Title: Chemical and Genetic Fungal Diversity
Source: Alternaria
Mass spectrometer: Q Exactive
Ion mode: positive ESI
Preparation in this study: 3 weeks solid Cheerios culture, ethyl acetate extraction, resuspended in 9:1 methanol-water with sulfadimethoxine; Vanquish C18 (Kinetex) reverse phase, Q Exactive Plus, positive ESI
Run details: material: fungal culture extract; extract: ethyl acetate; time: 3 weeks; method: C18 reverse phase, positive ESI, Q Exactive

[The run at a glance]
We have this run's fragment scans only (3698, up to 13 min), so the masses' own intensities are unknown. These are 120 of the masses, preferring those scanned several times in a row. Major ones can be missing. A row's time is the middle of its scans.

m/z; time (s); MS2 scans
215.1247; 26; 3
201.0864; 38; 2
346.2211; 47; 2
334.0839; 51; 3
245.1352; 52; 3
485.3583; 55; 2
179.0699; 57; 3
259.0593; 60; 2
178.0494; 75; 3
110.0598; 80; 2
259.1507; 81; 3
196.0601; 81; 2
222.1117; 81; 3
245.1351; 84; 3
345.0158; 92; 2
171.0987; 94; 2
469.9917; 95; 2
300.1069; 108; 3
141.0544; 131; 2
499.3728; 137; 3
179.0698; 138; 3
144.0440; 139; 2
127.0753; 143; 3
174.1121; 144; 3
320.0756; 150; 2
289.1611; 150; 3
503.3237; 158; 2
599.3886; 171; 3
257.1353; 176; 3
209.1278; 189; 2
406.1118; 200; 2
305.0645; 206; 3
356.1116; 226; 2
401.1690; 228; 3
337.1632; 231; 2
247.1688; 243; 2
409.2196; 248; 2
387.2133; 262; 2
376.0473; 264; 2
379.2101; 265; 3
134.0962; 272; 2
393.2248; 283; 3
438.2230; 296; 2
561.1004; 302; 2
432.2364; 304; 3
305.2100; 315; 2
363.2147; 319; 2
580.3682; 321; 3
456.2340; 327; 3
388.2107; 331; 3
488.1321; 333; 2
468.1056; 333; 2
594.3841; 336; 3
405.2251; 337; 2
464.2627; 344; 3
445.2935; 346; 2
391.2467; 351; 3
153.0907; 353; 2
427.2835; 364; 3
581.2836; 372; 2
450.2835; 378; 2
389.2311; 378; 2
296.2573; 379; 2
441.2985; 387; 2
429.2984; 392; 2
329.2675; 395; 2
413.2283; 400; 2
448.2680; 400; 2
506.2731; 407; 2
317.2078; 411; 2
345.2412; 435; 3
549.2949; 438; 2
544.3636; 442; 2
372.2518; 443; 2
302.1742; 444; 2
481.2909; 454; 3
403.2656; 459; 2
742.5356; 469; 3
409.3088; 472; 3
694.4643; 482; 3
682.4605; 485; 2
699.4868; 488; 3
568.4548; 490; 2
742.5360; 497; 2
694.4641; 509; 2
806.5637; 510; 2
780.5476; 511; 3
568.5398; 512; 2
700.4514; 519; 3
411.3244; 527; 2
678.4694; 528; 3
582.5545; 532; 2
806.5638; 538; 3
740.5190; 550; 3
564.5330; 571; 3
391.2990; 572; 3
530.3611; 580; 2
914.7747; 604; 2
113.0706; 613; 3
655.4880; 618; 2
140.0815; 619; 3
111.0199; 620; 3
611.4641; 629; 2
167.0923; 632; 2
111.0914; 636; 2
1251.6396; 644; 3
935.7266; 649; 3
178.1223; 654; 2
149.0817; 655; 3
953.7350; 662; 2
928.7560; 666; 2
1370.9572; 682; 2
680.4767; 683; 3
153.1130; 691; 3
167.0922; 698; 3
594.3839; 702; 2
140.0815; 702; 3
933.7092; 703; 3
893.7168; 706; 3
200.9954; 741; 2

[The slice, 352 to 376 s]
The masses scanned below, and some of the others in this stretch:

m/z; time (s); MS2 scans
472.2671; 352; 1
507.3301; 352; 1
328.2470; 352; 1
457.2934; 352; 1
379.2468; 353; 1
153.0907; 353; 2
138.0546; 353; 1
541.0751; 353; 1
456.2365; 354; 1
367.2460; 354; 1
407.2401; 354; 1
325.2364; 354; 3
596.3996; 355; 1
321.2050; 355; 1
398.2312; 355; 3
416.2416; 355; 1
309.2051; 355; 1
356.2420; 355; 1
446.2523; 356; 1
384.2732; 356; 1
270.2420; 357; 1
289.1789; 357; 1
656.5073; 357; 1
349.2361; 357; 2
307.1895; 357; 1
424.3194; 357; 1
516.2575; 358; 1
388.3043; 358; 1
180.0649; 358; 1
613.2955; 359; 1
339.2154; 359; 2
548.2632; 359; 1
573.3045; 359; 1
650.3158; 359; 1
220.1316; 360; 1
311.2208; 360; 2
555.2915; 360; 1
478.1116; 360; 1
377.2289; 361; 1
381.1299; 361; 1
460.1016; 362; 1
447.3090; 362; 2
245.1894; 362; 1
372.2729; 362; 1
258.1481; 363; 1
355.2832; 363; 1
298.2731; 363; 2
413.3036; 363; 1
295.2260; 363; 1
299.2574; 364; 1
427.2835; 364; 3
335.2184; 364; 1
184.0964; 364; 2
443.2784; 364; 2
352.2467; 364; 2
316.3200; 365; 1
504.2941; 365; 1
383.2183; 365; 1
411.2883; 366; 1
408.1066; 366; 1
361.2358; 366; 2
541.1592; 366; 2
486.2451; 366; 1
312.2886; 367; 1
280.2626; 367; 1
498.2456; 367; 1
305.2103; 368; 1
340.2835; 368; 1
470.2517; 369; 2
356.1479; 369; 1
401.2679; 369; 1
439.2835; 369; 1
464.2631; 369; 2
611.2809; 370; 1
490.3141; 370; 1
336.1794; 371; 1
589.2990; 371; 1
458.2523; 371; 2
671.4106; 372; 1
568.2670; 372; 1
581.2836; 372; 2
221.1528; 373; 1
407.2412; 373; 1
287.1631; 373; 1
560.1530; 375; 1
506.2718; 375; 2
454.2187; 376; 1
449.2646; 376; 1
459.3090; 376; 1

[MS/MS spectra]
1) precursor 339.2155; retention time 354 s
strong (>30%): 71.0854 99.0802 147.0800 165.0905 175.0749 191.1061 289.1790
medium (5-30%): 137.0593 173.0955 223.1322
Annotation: Ion formula C19H31O5+; adduct and structure open.
Annotated peaks: 289.1790 C18H25O3+; 223.1322 C13H19O3+; 191.1061 C12H15O2+; 175.0749 C11H11O2+; 173.0955 C12H13O+; 165.0905 C10H13O2+; 147.0800 C10H11O+; 137.0593 C8H9O2+; 99.0802 C6H11O+; 71.0854 C5H11+

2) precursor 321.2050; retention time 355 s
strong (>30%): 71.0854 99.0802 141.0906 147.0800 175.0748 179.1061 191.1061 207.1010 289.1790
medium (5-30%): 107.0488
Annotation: Ion formula C19H29O4+; adduct and structure open.
Annotated peaks: 289.1790 C18H25O3+ loss of CH4O; 207.1010 C12H15O3+; 191.1061 C12H15O2+; 179.1061 C11H15O2+; 175.0748 C11H11O2+; 147.0800 C10H11O+; 141.0906 C8H13O2+; 107.0488 C7H7O+; 99.0802 C6H11O+; 71.0854 C5H11+

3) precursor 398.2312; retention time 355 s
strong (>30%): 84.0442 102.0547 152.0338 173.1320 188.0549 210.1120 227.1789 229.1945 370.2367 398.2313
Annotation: C24H32NO4+; most likely C24H31NO4 as [M+H]+. No structure assigned.
Possible structures for C24H31NO4 [M+H]+ (probability): Altercrasin E, CC=CC1C=C2C=CC3CC(C)CCC3C2(C)C(=O)C12C(=O)NC(C(C)O)C2=O: 0.15; CC=CC=CC1C=CC2CC(C)C=CC2C1(C)C(O)=C1C(=O)NC(C(C)O)C1=O (in silico): 0.10; not listed: 0.75
Annotated peaks: 398.2313 precursor; 370.2367 C23H32NO3+ loss of CO; 229.1945 C17H25+; 227.1789 C17H23+; 210.1120 C11H16NO3+; 173.1320 C13H17+; 152.0338 C7H6NO3+; 102.0547 C4H8NO2+; 84.0442 C4H6NO+

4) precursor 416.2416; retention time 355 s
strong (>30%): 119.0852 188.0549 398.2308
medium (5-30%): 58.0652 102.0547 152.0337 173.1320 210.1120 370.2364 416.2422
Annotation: C24H34NO5+; most likely C24H33NO5 as [M+H]+. No structure assigned.
Annotated peaks: 416.2422 precursor; 398.2308 C24H32NO4+ loss of H2O; 370.2364 C23H32NO3+ loss of CH2O2; 210.1120 C11H16NO3+; 188.0549 C7H10NO5+; 173.1320 C13H17+; 152.0337 C7H6NO3+; 119.0852 C9H11+; 102.0547 C4H8NO2+; 58.0652 C3H8N+

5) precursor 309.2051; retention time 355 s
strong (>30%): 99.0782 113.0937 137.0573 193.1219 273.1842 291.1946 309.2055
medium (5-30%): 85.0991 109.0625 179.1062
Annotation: Ion formula C18H29O4+; adduct and structure open.
Annotated peaks: 309.2055 precursor; 291.1946 C18H27O3+ loss of H2O; 273.1842 C18H25O2+ loss of 2 H2O; 193.1219 C12H17O2+; 179.1062 C11H15O2+

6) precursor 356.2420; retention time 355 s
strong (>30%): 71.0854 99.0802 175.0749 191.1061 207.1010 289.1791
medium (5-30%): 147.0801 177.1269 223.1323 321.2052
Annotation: Ion formula C19H34NO5+; adduct and structure open.
Annotated peaks: 321.2052 C19H29O4+ loss of H2O + NH3; 289.1791 C18H25O3+; 223.1323 C13H19O3+; 191.1061 C12H15O2+; 177.1269 C12H17O+; 175.0749 C11H11O2+; 147.0801 C10H11O+; 99.0802 C6H11O+; 71.0854 C5H11+

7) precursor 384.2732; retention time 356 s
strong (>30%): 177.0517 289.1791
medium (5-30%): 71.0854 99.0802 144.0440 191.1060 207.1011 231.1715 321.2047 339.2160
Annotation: Tentative composition C21H38NO5+.
Annotated peaks: 339.2160 C19H31O5+ loss of C2H7N; 321.2047 C19H29O4+; 289.1791 C18H25O3+; 207.1011 C12H15O3+; 191.1060 C12H15O2+; 144.0440 C9H6NO+; 99.0802 C6H11O+; 71.0854 C5H11+

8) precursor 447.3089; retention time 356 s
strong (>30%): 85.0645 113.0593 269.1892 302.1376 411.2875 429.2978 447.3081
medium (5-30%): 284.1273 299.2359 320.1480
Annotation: Ion formula C27H43O5+; adduct and structure open. Class: Steroids and steroid derivatives.
Annotated peaks: 447.3081 precursor; 429.2978 C27H41O4+ loss of H2O; 411.2875 C27H39O3+ loss of 2 H2O; 299.2359 C21H31O+; 269.1892 C19H25O+; 113.0593 C6H9O2+; 85.0645 C5H9O+

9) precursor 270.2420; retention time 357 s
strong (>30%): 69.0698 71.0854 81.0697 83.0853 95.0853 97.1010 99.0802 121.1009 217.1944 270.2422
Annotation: Ion formula C16H32NO2+; adduct and structure open.
Annotated peaks: 270.2422 precursor; 217.1944 C16H25+ loss of 2 H2O + NH3; 99.0802 C6H11O+; 97.1010 C7H13+; 95.0853 C7H11+; 83.0853 C6H11+; 81.0697 C6H9+; 71.0854 C5H11+; 69.0698 C5H9+

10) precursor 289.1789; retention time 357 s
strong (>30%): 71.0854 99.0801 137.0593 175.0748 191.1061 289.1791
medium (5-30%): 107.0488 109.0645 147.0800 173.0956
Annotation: Ion formula C18H25O3+; adduct and structure open.
Annotated peaks: 289.1791 precursor; 191.1061 C12H15O2+ loss of C6H10O; 175.0748 C11H11O2+; 173.0956 C12H13O+; 147.0800 C10H11O+; 137.0593 C8H9O2+; 109.0645 C7H9O+; 107.0488 C7H7O+; 99.0801 C6H11O+; 71.0854 C5H11+

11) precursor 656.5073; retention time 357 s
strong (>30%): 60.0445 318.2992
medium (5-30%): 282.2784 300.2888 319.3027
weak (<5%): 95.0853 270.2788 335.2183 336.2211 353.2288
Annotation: Tentative composition C37H70NO8+.
Annotated peaks: 318.2992 C18H40NO3+; 300.2888 C18H38NO2+; 282.2784 C18H36NO+

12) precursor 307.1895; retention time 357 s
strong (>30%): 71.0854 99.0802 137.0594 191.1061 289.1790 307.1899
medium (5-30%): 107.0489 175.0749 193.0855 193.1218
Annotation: Ion formula C18H27O4+; adduct and structure open.
Annotated peaks: 307.1899 precursor; 289.1790 C18H25O3+ loss of H2O; 193.1218 C12H17O2+; 193.0855 C11H13O3+; 191.1061 C12H15O2+; 175.0749 C11H11O2+; 137.0594 C8H9O2+; 107.0489 C7H7O+; 99.0802 C6H11O+; 71.0854 C5H11+

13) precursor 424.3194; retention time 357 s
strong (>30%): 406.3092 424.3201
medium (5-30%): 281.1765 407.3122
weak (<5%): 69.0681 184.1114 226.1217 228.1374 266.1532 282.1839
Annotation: Formula only (level 4): ion C28H42NO2+; adduct uncertain.
Annotated peaks: 424.3201 precursor; 406.3092 C28H40NO+ loss of H2O; 282.1839 C19H24NO+; 281.1765 C19H23NO+•; 266.1532 C18H20NO+; 228.1374 C15H18NO+; 226.1217 C15H16NO+

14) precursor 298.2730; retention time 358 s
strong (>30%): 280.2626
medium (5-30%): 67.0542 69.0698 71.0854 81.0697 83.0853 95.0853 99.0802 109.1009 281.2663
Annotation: Level 3: related to SPB 17:1;O2, with +C (+12.0000 Da). Ion C18H36NO2+, neutral C18H35NO2. Treat the relationship as a lead only.
Annotated peaks: 280.2626 C18H34NO+ loss of H2O; 109.1009 C8H13+; 95.0853 C7H11+; 83.0853 C6H11+; 81.0697 C6H9+; 71.0854 C5H11+; 69.0698 C5H9+; 67.0542 C5H7+

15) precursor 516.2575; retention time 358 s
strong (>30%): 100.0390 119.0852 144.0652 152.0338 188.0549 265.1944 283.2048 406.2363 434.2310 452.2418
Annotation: Ion formula C28H38NO8+; adduct and structure open.
Annotated peaks: 452.2418 C27H34NO5+ loss of CH2O2 + H2O; 434.2310 C27H32NO4+; 406.2363 C26H32NO3+; 283.2048 C20H27O+; 265.1944 C20H25+; 188.0549 C7H10NO5+; 152.0338 C7H6NO3+; 144.0652 C6H10NO3+; 119.0852 C9H11+; 100.0390 C4H6NO2+

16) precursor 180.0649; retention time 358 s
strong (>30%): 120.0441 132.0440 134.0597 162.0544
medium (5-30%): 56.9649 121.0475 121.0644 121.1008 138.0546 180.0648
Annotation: C9H10NO3+; most likely C9H9NO3 as [M+H]+. No structure assigned.
Possible structures for C9H9NO3 [M+H]+ (probability): N-Acetylanthranilic acid, CC(=O)Nc1ccccc1C(=O)O: 0.31; 1-(3-hydroxy-3H-2,1-benzoxazol-1-yl)ethanone, CC(=O)N1OC(O)c2ccccc21: 0.07; not listed: 0.62
Annotated peaks: 180.0648 precursor; 162.0544 C9H8NO2+ loss of H2O; 138.0546 C7H8NO2+ loss of C2H2O; 134.0597 C8H8NO+ loss of CH2O2; 132.0440 C8H6NO+ loss of CH4O2; 121.0644 C8H9O+ loss of CHNO2; 120.0441 C7H6NO+ loss of C2H4O2

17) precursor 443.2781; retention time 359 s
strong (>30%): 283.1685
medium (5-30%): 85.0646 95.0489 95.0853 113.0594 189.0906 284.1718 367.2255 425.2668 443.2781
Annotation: Ion formula C27H39O5+; adduct and structure open.
Annotated peaks: 443.2781 precursor; 425.2668 C27H37O4+ loss of H2O; 367.2255 C24H31O3+ loss of C3H8O2; 283.1685 C19H23O2+; 189.0906 C12H13O2+; 113.0594 C6H9O2+; 95.0853 C7H11+; 95.0489 C6H7O+; 85.0646 C5H9O+

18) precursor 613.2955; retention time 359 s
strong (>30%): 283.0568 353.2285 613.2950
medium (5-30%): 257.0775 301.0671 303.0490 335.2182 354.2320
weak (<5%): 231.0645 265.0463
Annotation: Tentative formulas, best first: C32H46NaO10+ 0.43.

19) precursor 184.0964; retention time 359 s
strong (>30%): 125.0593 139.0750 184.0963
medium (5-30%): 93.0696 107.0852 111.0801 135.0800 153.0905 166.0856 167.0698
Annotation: C9H14NO3+; most likely C9H13NO3 as [M+H]+. No structure assigned.
Possible structures for C9H13NO3 [M+H]+ (probability): 3-Aipta, CC(=O)C1=C(O)C(C(C)C)NC1=O: 0.19; not listed: 0.81
Annotated peaks: 184.0963 precursor; 167.0698 C9H11O3+ loss of NH3; 166.0856 C9H12NO2+ loss of H2O; 139.0750 C8H11O2+ loss of CH3NO; 125.0593 C7H9O2+ loss of C2H5NO; 111.0801 C7H11O+ loss of C2H3NO2; 107.0852 C8H11+ loss of CH3NO3; 93.0696 C7H9+ loss of C2H5NO3

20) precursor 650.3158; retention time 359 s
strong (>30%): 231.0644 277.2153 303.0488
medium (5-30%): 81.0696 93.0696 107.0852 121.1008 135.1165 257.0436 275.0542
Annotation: Tentative formulas, best first: C33H48NO12+ 0.64. Top candidate: [M+NH4]+ of C33H44O12. If C33H48NO12+: assigned product ions: 303.0488 C15H11O7+, 277.2153 C18H29O2+, 275.0542 C14H11O6+, 257.0436 C14H9O5+, 231.0644 C13H11O4+, 135.1165 C10H15+, 107.0852 C8H11+, 93.0696 C7H9+, 81.0696 C6H9+.

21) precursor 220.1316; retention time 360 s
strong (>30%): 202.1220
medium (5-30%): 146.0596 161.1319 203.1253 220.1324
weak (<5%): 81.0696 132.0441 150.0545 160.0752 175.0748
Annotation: Losses from the precursor: H2O to 202.1220. Fragments with one fitting formula: 161.1319 C12H17+. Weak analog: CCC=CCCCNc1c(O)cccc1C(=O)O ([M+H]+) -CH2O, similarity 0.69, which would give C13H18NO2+.

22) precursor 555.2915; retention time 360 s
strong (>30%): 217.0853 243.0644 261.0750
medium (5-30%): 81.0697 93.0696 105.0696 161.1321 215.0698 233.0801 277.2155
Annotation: Fragments with one fitting formula: 161.1321 C12H17+, 105.0696 C8H9+, 93.0696 C7H9+, 81.0697 C6H9+. Tentative formulas, best first: C27H43N2O10+ 0.12.

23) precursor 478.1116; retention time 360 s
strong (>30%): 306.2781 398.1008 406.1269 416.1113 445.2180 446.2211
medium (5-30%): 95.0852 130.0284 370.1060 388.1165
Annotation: C25H20NO9+; most likely C25H19NO9 as [M+H]+. No structure assigned.
Annotated peaks: 416.1113 C24H18NO6+ loss of CH2O3; 406.1269 C23H20NO6+ loss of C2O3; 398.1008 C24H16NO5+ loss of CH4O4; 388.1165 C23H18NO5+ loss of C2H2O4; 370.1060 C23H16NO4+; 95.0852 C7H11+

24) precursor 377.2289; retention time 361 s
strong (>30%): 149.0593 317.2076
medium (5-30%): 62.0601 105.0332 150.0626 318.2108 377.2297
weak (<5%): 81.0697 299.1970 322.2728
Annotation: C20H34NaO5+; most likely C20H34O5 as [M+Na]+. No structure assigned.
Annotated peaks: 377.2297 precursor; 317.2076 C18H30NaO3+ loss of C2H4O2; 149.0593 C9H9O2+; 105.0332 C7H5O+

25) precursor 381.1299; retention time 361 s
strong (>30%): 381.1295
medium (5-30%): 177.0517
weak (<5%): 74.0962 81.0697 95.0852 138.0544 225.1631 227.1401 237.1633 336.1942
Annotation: Ion formula C20H22NaO6+; adduct and structure open.
Annotated peaks: 381.1295 precursor; 225.1631 C17H21+; 177.0517 C8H10NaO3+; 95.0852 C7H11+; 81.0697 C6H9+

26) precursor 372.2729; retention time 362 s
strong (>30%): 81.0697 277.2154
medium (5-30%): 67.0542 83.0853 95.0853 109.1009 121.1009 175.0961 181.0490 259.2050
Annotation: Appears at about the same time as scan 24, and the two masses fit one molecule, C20H34O5, as [M+Na]+ there and [M+NH4]+ here. That would make the ion C20H38NO5+.
Annotated peaks: 277.2154 C18H29O2+; 259.2050 C18H27O+; 181.0490 C9H9O4+; 175.0961 C8H15O4+; 109.1009 C8H13+; 95.0853 C7H11+; 83.0853 C6H11+; 81.0697 C6H9+; 67.0542 C5H7+

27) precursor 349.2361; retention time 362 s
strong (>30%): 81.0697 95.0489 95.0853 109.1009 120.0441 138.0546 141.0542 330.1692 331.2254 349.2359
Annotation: Ion formula C21H33O4+; adduct and structure open.
Possible structures for C21H32O4 [M+H]+ (probability): CC(=O)C1(O)CCC2C3CCC4CC(O)CCC4(C)C3C(=O)CC21C: 0.33; ACTG-toxin A, CC(C)=CCCC(C)C1=CCC(C)(O)C1CC1=C(O)C(O)CCC1=O: 0.14; Tricycloalternarene 1b, CC(CO)CCCC(C)C1=CCC2(C)OC3=C(CC12)C(=O)C(O)CC3: 0.06; Tricycloalternarene c, CC(C)=CCCC(C)(O)C1CCC2(C)OC3=C(CC12)C(=O)CCC3O: 0.05; not listed: 0.42
Annotated peaks: 349.2359 precursor; 331.2254 C21H31O3+ loss of H2O; 141.0542 C7H9O3+; 109.1009 C8H13+; 95.0853 C7H11+; 95.0489 C6H7O+; 81.0697 C6H9+

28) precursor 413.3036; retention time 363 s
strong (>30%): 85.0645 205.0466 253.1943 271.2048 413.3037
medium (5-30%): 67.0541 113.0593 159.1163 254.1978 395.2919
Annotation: Ion formula C27H41O3+; adduct and structure open.
Annotated peaks: 413.3037 precursor; 395.2919 C27H39O2+ loss of H2O; 271.2048 C19H27O+; 253.1943 C19H25+; 159.1163 C12H15+; 113.0593 C6H9O2+; 85.0645 C5H9O+; 67.0541 C5H7+

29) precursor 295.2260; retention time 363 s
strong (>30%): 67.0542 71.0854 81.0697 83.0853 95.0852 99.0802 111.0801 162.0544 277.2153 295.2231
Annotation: C18H31O3+; most likely C18H30O3 as [M+H]+. No structure assigned.
Annotated peaks: 295.2231 precursor; 277.2153 C18H29O2+ loss of H2O; 111.0801 C7H11O+; 99.0802 C6H11O+; 95.0852 C7H11+; 83.0853 C6H11+; 81.0697 C6H9+; 71.0854 C5H11+; 67.0542 C5H7+

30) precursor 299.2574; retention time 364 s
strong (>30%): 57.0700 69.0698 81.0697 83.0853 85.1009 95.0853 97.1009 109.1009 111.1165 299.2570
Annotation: Ion formula C18H35O3+; adduct and structure open.
Annotated peaks: 299.2570 precursor; 111.1165 C8H15+; 109.1009 C8H13+; 97.1009 C7H13+; 95.0853 C7H11+; 85.1009 C6H13+; 83.0853 C6H11+; 81.0697 C6H9+; 69.0698 C5H9+; 57.0700 C4H9+

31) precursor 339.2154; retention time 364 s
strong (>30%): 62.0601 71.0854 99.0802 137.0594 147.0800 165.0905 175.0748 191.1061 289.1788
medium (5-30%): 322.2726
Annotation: C19H31O5+; most likely C19H30O5 as [M+H]+. No structure assigned.
Possible structures for C19H30O5 [M+H]+ (probability): CCCCCC(=O)C=CC1C(O)CC(=O)C1CCCCC(=O)OC: 0.10; not listed: 0.90
Annotated peaks: 289.1788 C18H25O3+; 191.1061 C12H15O2+; 175.0748 C11H11O2+; 165.0905 C10H13O2+; 147.0800 C10H11O+; 137.0594 C8H9O2+; 99.0802 C6H11O+; 71.0854 C5H11+

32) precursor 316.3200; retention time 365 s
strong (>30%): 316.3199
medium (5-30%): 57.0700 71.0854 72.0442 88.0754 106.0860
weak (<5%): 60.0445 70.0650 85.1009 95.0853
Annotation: Ion formula C19H42NO2+; adduct and structure open.
Annotated peaks: 316.3199 precursor; 95.0853 C7H11+; 85.1009 C6H13+; 71.0854 C5H11+; 57.0700 C4H9+

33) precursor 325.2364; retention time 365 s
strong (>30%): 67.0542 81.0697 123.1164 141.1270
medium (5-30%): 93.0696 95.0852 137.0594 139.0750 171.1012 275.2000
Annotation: C19H33O4+; most likely C19H32O4 as [M+H]+. No structure assigned.
Annotated peaks: 275.2000 C18H27O2+; 171.1012 C9H15O3+; 141.1270 C9H17O+; 139.0750 C8H11O2+; 137.0594 C8H9O2+; 123.1164 C9H15+; 95.0852 C7H11+; 93.0696 C7H9+; 81.0697 C6H9+; 67.0542 C5H7+

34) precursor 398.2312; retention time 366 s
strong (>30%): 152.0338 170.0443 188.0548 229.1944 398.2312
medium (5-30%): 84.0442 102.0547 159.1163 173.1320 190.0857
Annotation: C24H32NO4+; most likely C24H31NO4 as [M+H]+. No structure assigned.
Possible structures for C24H31NO4 [M+H]+ (probability): Altercrasin E, CC=CC1C=C2C=CC3CC(C)CCC3C2(C)C(=O)C12C(=O)NC(C(C)O)C2=O: 0.15; CC=CC=CC1C=CC2CC(C)C=CC2C1(C)C(O)=C1C(=O)NC(C(C)O)C1=O (in silico): 0.10; not listed: 0.75
Annotated peaks: 398.2312 precursor; 229.1944 C17H25+; 190.0857 C11H12NO2+; 173.1320 C13H17+; 170.0443 C7H8NO4+; 159.1163 C12H15+; 152.0338 C7H6NO3+; 102.0547 C4H8NO2+; 84.0442 C4H6NO+

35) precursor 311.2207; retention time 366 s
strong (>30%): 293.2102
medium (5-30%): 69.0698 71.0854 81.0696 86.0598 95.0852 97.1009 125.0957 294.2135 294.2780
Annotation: Ion formula C18H31O4+; adduct and structure open.
Annotated peaks: 293.2102 C18H29O3+ loss of H2O; 125.0957 C8H13O+; 97.1009 C7H13+; 95.0852 C7H11+; 81.0696 C6H9+; 71.0854 C5H11+; 69.0698 C5H9+

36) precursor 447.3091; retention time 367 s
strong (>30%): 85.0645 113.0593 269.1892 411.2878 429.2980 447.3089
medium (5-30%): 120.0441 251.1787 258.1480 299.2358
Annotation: Ion formula C27H43O5+; adduct and structure open.
Annotated peaks: 447.3089 precursor; 429.2980 C27H41O4+ loss of H2O; 411.2878 C27H39O3+ loss of 2 H2O; 299.2358 C21H31O+; 269.1892 C19H25O+; 113.0593 C6H9O2+; 85.0645 C5H9O+

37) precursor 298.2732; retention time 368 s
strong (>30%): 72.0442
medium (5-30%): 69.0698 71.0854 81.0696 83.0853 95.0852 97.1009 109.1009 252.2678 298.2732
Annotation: Ion formula C18H36NO2+; adduct and structure open.
Annotated peaks: 298.2732 precursor; 252.2678 C17H34N+ loss of CH2O2; 109.1009 C8H13+; 97.1009 C7H13+; 95.0852 C7H11+; 83.0853 C6H11+; 81.0696 C6H9+; 72.0442 C3H6NO+; 71.0854 C5H11+; 69.0698 C5H9+

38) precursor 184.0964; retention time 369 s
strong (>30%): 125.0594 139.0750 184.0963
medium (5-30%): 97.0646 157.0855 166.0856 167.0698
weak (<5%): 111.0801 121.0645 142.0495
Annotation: C9H14NO3+; most likely C9H13NO3 as [M+H]+. No structure assigned.
Possible structures for C9H13NO3 [M+H]+ (probability): 3-Aipta, CC(=O)C1=C(O)C(C(C)C)NC1=O: 0.15; not listed: 0.85
Annotated peaks: 184.0963 precursor; 167.0698 C9H11O3+ loss of NH3; 166.0856 C9H12NO2+ loss of H2O; 157.0855 C8H13O3+ loss of HCN; 142.0495 C6H8NO3+ loss of C3H6; 139.0750 C8H11O2+ loss of CH3NO; 125.0594 C7H9O2+ loss of C2H5NO; 121.0645 C8H9O+ loss of CH5NO2; 111.0801 C7H11O+ loss of C2H3NO2; 97.0646 C6H9O+ loss of C3H5NO2

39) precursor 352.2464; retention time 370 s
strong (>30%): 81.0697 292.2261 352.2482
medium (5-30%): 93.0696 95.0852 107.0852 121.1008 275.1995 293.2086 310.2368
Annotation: Ion formula C20H34NO4+; adduct and structure open.
Annotated peaks: 352.2482 precursor; 310.2368 C18H32NO3+ loss of C2H2O; 292.2261 C18H30NO2+ loss of C2H4O2; 275.1995 C18H27O2+ loss of C2H7NO2; 107.0852 C8H11+; 95.0852 C7H11+; 93.0696 C7H9+; 81.0697 C6H9+

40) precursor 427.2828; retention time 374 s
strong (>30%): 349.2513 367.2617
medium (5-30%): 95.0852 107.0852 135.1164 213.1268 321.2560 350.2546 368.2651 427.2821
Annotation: Ion formula C27H39O4+; adduct and structure open.
Annotated peaks: 427.2821 precursor; 367.2617 C25H35O2+ loss of C2H4O2; 349.2513 C25H33O+ loss of C2H6O3; 321.2560 C24H33+; 213.1268 C15H17O+; 135.1164 C10H15+; 107.0852 C8H11+; 95.0852 C7H11+

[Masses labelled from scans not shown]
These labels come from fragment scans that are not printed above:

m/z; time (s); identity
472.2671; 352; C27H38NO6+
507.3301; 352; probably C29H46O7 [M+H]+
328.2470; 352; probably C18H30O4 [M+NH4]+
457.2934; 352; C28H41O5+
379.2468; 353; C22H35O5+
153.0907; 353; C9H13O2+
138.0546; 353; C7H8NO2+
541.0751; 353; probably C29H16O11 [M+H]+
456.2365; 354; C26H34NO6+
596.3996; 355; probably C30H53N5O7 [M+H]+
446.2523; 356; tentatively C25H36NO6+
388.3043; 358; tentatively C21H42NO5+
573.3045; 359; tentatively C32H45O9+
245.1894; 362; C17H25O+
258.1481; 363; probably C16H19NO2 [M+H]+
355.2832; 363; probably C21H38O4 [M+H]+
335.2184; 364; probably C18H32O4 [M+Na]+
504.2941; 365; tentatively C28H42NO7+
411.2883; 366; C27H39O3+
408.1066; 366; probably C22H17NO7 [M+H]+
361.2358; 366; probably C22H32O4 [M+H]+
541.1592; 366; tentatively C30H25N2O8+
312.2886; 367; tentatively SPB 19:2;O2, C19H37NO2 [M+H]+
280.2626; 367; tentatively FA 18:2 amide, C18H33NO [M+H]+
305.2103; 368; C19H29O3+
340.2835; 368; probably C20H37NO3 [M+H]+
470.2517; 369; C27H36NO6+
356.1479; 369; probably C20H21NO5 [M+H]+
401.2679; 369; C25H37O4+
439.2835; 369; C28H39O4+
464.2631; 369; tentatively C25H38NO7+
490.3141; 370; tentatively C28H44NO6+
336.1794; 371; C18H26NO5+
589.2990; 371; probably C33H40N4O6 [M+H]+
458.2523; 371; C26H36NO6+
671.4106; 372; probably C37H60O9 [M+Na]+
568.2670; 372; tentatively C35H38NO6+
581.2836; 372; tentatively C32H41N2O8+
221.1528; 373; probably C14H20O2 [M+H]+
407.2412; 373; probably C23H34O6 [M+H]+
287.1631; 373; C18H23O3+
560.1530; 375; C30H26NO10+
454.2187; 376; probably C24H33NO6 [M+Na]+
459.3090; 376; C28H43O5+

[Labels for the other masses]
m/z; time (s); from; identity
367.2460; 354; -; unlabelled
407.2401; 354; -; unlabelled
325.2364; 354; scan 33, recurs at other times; probably C19H32O4 [M+H]+ (perhaps background, or a peak's tail)
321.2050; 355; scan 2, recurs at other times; C19H29O4+ (perhaps background, or a peak's tail)
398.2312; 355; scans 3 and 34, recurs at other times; probably C24H31NO4 [M+H]+ (perhaps background, or a peak's tail)
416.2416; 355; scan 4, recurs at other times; probably C24H33NO5 [M+H]+ (perhaps background, or a peak's tail)
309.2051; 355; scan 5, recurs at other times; C18H29O4+ (perhaps background, or a peak's tail)
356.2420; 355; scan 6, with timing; probably [M+NH4]+ of the molecule that gives 339.2154 (C19H30O5)
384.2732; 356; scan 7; tentatively C21H38NO5+
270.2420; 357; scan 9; C16H32NO2+
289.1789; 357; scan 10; C18H25O3+
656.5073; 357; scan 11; tentatively C37H70NO8+
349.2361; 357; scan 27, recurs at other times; C21H33O4+ (perhaps background, or a peak's tail)
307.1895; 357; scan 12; C18H27O4+
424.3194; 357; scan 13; C28H42NO2+
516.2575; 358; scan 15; C28H38NO8+
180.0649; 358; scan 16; probably C9H9NO3 [M+H]+
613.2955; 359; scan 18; unlabelled
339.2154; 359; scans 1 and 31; probably C19H30O5 [M+H]+
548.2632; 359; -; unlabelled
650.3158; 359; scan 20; unlabelled
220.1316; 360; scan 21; unlabelled
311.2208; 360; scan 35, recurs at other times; C18H31O4+ (perhaps background, or a peak's tail)
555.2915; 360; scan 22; unlabelled
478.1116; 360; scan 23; probably C25H19NO9 [M+H]+
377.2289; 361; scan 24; probably C20H34O5 [M+Na]+
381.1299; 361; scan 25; C20H22NaO6+
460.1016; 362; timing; probably [M+H-H2O]+ of the molecule that gives 478.1116 (C25H19NO9)
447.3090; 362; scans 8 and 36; C27H43O5+
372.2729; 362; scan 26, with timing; probably [M+NH4]+ of the molecule that gives 377.2289 (C20H34O5)
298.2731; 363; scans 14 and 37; C18H36NO2+
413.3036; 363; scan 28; C27H41O3+
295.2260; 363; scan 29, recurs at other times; probably C18H30O3 [M+H]+ (perhaps background, or a peak's tail)
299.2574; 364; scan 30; C18H35O3+
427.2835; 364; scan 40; C27H39O4+
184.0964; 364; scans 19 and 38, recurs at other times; probably C9H13NO3 [M+H]+ (perhaps background, or a peak's tail)
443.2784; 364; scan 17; C27H39O5+
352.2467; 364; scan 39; C20H34NO4+
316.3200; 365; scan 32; C19H42NO2+
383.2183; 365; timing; probably [M+Na]+ of the molecule that gives 361.2358 (C22H32O4)
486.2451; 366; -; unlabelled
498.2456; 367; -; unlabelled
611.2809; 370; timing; probably [M+Na]+ of the molecule that gives 589.2990 (C33H40N4O6)
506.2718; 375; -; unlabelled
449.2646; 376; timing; probably [M+NH4]+ of the molecule that gives 454.2187 (C24H33NO6)

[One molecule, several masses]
- At 359 s, 2 masses probably come from one molecule, C19H30O5: 339.2154 [M+H]+ and 356.2420 [M+NH4]+.
- At 360 s, 2 masses probably come from one molecule, C25H19NO9: 478.1116 [M+H]+ and 460.1016 [M+H-H2O]+.
- At 361 s, 2 masses probably come from one molecule, C20H34O5: 377.2289 [M+Na]+ and 372.2729 [M+NH4]+.
- At 366 s, 2 masses probably come from one molecule, C22H32O4: 361.2358 [M+H]+ and 383.2183 [M+Na]+.
- At 371 s, 2 masses probably come from one molecule, C33H40N4O6: 589.2990 [M+H]+ and 611.2809 [M+Na]+.
- At 376 s, 2 masses probably come from one molecule, C24H33NO6: 454.2187 [M+Na]+ and 449.2646 [M+NH4]+.